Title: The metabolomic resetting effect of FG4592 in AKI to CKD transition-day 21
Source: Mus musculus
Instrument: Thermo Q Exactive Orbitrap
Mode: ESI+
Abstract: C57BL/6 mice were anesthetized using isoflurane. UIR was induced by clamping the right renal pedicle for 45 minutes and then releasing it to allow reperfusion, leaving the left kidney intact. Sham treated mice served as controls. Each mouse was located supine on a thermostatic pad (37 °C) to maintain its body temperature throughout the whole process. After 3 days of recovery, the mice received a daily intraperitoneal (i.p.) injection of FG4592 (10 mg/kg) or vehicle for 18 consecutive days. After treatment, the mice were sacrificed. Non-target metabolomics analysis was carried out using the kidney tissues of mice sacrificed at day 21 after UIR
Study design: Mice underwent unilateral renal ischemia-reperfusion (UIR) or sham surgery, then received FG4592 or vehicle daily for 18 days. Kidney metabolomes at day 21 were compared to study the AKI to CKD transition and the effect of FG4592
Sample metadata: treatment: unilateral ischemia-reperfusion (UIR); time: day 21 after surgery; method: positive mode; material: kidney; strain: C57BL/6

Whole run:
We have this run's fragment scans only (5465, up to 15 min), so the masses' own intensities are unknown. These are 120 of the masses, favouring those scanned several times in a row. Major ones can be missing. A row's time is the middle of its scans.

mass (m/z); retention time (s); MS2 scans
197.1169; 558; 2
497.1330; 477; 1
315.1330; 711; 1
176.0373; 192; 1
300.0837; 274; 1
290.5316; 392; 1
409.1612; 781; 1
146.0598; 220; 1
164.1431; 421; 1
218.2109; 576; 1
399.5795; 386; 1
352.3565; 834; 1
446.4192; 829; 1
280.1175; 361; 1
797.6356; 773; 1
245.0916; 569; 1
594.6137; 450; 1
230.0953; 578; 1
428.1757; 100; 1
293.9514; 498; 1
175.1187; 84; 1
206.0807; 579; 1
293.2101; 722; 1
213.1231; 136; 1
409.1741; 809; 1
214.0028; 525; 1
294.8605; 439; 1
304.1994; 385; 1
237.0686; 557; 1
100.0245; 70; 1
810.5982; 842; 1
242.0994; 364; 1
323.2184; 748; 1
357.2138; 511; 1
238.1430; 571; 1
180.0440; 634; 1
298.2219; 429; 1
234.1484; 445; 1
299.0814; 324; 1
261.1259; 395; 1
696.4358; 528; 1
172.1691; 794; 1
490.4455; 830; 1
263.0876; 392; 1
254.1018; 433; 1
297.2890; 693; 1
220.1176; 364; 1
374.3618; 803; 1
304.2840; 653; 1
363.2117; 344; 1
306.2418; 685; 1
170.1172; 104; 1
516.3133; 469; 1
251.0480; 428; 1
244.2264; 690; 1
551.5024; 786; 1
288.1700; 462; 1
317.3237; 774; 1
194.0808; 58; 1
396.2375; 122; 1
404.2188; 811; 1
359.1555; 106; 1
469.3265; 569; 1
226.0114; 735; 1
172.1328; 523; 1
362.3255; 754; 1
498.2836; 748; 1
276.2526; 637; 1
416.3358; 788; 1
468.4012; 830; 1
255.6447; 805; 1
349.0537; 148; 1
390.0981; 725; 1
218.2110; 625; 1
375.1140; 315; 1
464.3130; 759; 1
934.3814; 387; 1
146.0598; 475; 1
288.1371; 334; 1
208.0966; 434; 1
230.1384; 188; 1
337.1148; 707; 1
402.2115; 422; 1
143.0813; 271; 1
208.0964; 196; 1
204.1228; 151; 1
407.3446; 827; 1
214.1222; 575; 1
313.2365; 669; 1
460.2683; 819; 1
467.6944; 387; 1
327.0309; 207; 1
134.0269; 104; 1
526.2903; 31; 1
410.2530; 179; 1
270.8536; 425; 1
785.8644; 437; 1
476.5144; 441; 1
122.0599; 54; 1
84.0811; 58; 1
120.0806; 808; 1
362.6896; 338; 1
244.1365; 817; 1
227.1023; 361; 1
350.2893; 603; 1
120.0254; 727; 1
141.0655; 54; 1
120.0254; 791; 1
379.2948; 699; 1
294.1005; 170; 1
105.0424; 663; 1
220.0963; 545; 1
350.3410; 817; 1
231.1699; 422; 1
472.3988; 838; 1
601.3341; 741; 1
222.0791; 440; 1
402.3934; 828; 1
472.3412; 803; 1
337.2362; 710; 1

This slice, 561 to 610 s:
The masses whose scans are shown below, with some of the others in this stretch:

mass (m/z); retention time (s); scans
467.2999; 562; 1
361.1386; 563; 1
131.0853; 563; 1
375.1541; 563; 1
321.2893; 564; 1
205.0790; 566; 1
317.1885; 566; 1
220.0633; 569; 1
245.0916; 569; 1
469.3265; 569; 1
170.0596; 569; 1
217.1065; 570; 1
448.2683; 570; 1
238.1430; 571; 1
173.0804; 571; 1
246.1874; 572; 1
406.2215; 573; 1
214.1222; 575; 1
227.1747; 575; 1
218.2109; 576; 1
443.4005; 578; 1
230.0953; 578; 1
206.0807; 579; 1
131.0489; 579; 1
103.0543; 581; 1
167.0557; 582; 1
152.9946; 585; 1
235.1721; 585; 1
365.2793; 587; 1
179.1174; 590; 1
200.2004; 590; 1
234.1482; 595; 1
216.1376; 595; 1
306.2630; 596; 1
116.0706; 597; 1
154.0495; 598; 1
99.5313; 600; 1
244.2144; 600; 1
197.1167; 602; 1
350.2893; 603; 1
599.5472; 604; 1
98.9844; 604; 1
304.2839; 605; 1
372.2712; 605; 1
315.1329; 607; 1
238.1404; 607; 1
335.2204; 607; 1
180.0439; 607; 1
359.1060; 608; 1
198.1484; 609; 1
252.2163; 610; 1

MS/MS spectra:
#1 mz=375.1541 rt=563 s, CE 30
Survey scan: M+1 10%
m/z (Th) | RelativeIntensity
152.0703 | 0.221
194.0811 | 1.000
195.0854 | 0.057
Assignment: Likely formula C19H22N2O6 ([M+H]+, ion C19H23N2O6+). Confidence 0.81.
Assigned peaks: 152.0703 C8H10NO2+; 194.0811 C10H12NO3+
Candidates for C19H22N2O6 [M+H]+, with the chance of each: Cc1c(C=O)[nH]c(Cc2[nH]c(C=O)c(C)c2CCC(=O)O)c1CCC(=O)O, p=0.46; Cc1c(Cc2[nH]c(C=O)c(CCC(=O)O)c2C)[nH]c(C=O)c1CCC(=O)O (in silico), p=0.03; none of these, p=0.51

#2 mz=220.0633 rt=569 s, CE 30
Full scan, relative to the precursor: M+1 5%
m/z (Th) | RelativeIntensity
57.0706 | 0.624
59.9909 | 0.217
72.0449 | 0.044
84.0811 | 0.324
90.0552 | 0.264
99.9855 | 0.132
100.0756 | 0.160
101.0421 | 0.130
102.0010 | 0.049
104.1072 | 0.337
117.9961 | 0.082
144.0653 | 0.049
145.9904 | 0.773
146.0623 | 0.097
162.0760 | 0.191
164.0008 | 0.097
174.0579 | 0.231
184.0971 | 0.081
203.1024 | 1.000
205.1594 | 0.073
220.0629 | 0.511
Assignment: Likely formula C8H13NO4S ([M+H]+, ion C8H14NO4S+). This scan alone may not settle the call. Confidence 0.92.
Assigned peaks: 57.0706 C4H9+; 59.9909 CH2NS+; 72.0449 C3H6NO+; 84.0811 C5H10N+; 90.0552 C3H8NO2+; 99.9855 C3H2NOS+; 100.0756 C5H10NO+; 101.0421 C5H9S+; 102.0010 C3H4NOS+; 104.1072 C5H14NO+; 117.9961 C3H4NO2S+; 144.0653 C6H10NO3+ loss of C2H4OS; 145.9904 C4H4NO3S+ loss of C4H10O; 162.0760 C6H12NO4+ loss of C2H2S; 164.0008 C4H6NO4S+ loss of C4H8; 174.0579 C7H12NO2S+ loss of CH2O2; 220.0629 C8H14NO4S+ (precursor)

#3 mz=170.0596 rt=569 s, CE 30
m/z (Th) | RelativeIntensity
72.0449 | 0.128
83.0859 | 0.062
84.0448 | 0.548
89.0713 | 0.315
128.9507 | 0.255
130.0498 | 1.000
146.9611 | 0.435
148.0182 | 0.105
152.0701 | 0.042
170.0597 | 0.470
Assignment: Ion formula probably C11H8NO+. The call may need more than this one scan. Some main peaks are unassigned, so the spectrum may be mixed. The spectrum may be mixed.

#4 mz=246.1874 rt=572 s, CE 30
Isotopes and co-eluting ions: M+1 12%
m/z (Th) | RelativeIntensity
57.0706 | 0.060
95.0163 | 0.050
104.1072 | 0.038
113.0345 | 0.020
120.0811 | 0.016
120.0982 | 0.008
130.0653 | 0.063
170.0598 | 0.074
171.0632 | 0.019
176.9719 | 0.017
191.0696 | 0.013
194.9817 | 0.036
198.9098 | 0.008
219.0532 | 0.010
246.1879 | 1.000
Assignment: Fragments with one fitting formula: 130.0653 C9H8N+, 120.0811 C8H10N+, 104.1072 C5H14NO+.

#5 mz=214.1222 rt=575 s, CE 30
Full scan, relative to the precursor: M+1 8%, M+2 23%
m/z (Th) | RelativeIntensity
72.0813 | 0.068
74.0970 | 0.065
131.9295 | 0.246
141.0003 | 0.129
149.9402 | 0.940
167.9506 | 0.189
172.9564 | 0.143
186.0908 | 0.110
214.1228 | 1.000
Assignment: Ion formula probably C14H16NO+. The call may need more than this one scan. Some main peaks are unassigned, so the spectrum may be mixed.

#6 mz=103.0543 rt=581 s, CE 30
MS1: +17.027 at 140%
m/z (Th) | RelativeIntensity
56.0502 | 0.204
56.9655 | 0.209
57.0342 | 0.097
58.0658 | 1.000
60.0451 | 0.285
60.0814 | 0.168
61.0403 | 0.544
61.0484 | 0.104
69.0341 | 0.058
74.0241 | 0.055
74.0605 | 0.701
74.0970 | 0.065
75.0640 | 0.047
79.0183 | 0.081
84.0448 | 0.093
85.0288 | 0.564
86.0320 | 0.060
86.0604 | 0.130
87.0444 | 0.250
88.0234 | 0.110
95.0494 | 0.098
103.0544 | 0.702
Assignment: Ion formula probably C8H7+. The call may need more than this one scan. Some main peaks are unassigned, so the spectrum may be mixed.

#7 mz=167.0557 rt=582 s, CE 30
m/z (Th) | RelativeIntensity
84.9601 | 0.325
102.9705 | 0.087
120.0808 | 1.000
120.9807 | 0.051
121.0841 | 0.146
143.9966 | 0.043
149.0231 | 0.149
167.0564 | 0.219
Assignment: Ion formula probably C6H7N4O2+. The call may need more than this one scan. Some main peaks are unassigned, so the spectrum may be mixed. The spectrum may be mixed.

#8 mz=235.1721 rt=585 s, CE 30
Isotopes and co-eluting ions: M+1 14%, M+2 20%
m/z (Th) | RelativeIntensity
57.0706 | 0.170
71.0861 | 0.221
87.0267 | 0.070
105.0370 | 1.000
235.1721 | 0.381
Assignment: Ion formula probably C12H27O2S+. Confidence 0.58.
Assigned peaks: 57.0706 C4H9+; 71.0861 C5H11+; 87.0267 C4H7S+; 105.0370 C4H9OS+; 235.1721 C12H27O2S+ (precursor)

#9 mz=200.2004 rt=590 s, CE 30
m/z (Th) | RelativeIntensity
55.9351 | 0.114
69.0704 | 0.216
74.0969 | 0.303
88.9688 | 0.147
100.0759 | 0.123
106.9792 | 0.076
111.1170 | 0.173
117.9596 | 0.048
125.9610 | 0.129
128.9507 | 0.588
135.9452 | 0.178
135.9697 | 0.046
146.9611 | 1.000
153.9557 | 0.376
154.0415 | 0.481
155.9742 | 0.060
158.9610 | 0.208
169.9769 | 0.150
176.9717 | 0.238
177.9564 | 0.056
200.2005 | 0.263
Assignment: Likely formula C12H25NO ([M+H]+, ion C12H26NO+). Some main peaks are unassigned, so the spectrum may be mixed. The spectrum may be mixed.

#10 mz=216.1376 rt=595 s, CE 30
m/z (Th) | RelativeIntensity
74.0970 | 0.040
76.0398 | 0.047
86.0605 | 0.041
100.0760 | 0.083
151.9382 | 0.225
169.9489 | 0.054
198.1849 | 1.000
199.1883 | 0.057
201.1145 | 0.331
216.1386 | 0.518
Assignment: Composition C14H18NO+; not identified further. This ion alone may not settle the call. The spectrum may be mixed.

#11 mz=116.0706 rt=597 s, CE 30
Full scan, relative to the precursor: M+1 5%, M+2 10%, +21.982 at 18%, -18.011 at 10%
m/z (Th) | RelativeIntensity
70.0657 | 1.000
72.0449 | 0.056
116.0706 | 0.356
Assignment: Likely Proline, O=C(O)C1CCCN1 (C5H9NO2, [M+H]+). Confidence 0.79. Likely class: Carboxylic acids and derivatives.
Assigned peaks: 70.0657 C4H8N+ pyrrolinium (proline/pyrrolidine immonium); 72.0449 C3H6NO+ loss of C2H4O; 116.0706 C5H10NO2+ (precursor)
Candidates for C5H9NO2 [M+H]+, with the chance of each: Proline, O=C(O)C1CCCN1, p=0.79; none of these, p=0.21

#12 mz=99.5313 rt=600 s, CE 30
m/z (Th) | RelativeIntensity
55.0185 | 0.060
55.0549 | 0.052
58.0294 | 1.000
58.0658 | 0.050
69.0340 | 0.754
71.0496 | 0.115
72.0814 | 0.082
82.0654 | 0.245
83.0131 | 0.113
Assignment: Not annotated. The spectrum may be mixed.

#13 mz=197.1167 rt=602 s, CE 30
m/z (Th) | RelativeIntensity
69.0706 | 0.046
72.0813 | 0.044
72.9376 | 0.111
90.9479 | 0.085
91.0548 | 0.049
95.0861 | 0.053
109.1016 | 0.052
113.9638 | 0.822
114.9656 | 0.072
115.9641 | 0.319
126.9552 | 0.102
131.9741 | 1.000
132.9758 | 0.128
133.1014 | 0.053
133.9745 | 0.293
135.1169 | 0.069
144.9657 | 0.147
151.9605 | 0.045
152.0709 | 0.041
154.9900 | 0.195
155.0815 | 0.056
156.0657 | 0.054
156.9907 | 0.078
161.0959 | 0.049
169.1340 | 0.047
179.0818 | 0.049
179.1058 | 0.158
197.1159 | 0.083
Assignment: Likely formula C11H16O3 ([M+H]+, ion C11H17O3+). Some main peaks are unassigned, so the spectrum may be mixed. The spectrum may be mixed.

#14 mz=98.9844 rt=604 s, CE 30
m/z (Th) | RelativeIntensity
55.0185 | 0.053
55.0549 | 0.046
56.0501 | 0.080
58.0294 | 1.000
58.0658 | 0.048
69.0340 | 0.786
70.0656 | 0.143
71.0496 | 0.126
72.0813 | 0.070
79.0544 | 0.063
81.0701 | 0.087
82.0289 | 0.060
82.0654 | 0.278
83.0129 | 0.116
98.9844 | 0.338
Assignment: No confident match or formula. The spectrum may be mixed.

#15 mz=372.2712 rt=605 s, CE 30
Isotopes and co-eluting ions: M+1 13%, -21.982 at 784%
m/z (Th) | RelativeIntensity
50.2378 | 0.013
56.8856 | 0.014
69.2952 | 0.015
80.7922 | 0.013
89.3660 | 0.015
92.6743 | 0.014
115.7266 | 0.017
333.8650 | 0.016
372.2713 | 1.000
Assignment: Ion formula probably C18H39NNaO5+. This ion alone may not settle the call.

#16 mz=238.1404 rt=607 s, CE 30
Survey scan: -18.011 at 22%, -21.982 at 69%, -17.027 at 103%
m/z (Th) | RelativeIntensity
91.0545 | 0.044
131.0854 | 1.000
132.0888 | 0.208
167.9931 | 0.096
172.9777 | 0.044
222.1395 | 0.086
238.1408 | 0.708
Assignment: Likely formula C11H21NO3 ([M+Na]+, ion C11H21NNaO3+). This ion alone may not settle the call. Confidence 0.89.
Assigned peaks: 91.0545 C7H7+; 131.0854 C10H11+; 238.1408 C11H21NNaO3+ (precursor)

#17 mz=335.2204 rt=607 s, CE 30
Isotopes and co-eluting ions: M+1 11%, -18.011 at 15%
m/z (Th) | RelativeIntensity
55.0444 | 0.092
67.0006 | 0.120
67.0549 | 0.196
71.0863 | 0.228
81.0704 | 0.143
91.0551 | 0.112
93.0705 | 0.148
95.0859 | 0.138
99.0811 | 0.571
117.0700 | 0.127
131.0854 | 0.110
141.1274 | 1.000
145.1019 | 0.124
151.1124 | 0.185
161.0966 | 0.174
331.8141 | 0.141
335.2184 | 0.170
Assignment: Ion formula probably C20H31O4+. Confidence 0.65.
Assigned peaks: 67.0549 C5H7+; 71.0863 C5H11+; 81.0704 C6H9+; 91.0551 C7H7+; 93.0705 C7H9+; 95.0859 C7H11+; 99.0811 C6H11O+; 117.0700 C9H9+; 131.0854 C10H11+; 141.1274 C9H17O+; 145.1019 C11H13+; 151.1124 C10H15O+; 161.0966 C11H13O+; 335.2184 C20H31O4+ (precursor)

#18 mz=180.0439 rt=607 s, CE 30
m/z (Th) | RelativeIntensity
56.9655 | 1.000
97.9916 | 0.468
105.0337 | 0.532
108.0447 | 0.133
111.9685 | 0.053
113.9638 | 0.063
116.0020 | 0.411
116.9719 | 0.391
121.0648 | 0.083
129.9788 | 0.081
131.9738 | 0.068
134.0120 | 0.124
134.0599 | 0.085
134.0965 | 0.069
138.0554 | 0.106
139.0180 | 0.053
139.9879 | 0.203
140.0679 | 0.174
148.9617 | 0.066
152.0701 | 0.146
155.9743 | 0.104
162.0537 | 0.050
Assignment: Reads as calcium adduct ion (CaC6H10N3O+). Confidence 0.52. The spectrum may be mixed.

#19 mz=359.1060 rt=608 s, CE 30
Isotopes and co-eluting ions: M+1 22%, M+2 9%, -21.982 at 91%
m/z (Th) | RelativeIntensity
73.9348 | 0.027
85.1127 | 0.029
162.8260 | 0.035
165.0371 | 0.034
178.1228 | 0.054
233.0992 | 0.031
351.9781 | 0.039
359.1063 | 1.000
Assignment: Composition C13H24N2NaO4S2+; not identified further. This ion alone may not settle the call.

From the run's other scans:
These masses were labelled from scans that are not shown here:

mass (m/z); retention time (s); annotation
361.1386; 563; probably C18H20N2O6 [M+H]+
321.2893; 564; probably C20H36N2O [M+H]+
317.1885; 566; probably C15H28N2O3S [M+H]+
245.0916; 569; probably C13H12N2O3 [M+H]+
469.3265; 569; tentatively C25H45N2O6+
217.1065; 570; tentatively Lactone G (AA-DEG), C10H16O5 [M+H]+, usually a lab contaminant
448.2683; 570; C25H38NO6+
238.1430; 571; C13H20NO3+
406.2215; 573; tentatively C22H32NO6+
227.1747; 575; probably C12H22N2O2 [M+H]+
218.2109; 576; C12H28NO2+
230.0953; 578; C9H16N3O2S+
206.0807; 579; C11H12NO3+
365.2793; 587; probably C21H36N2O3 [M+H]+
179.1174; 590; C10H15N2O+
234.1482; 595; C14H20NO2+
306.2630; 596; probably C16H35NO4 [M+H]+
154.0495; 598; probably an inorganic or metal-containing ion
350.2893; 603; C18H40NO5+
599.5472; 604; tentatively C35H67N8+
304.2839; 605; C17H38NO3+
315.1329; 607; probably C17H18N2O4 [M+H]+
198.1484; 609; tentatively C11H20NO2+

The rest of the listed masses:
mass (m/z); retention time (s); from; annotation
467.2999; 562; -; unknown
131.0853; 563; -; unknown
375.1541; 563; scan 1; probably C19H22N2O6 [M+H]+
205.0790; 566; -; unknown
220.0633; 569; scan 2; probably C8H13NO4S [M+H]+
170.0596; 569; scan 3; tentatively C11H8NO+ (the spectrum may be mixed)
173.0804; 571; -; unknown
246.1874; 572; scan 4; unknown
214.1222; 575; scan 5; tentatively C14H16NO+ (the spectrum may be mixed)
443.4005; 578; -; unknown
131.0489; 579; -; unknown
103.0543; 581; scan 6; tentatively C8H7+ (the spectrum may be mixed)
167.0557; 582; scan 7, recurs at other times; tentatively C6H7N4O2+ (the spectrum may be mixed) (perhaps background, or a peak's tail)
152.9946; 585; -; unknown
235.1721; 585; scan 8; tentatively C12H27O2S+
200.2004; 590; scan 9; probably C12H25NO [M+H]+ (the spectrum may be mixed)
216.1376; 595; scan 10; probably C14H18NO+ (the spectrum may be mixed)
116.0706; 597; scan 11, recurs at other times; likely Proline, C5H9NO2 [M+H]+ (perhaps background, or a peak's tail)
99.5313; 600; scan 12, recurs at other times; unknown (perhaps background, or a peak's tail)
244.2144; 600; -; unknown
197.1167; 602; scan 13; probably C11H16O3 [M+H]+ (the spectrum may be mixed)
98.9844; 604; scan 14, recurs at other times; unknown (perhaps background, or a peak's tail)
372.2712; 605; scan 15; tentatively C18H39NNaO5+
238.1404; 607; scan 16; probably C11H21NO3 [M+Na]+
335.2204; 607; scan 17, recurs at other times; tentatively C20H31O4+ (perhaps background, or a peak's tail)
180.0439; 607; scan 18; probably a calcium adduct ion
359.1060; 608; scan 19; probably C13H24N2NaO4S2+
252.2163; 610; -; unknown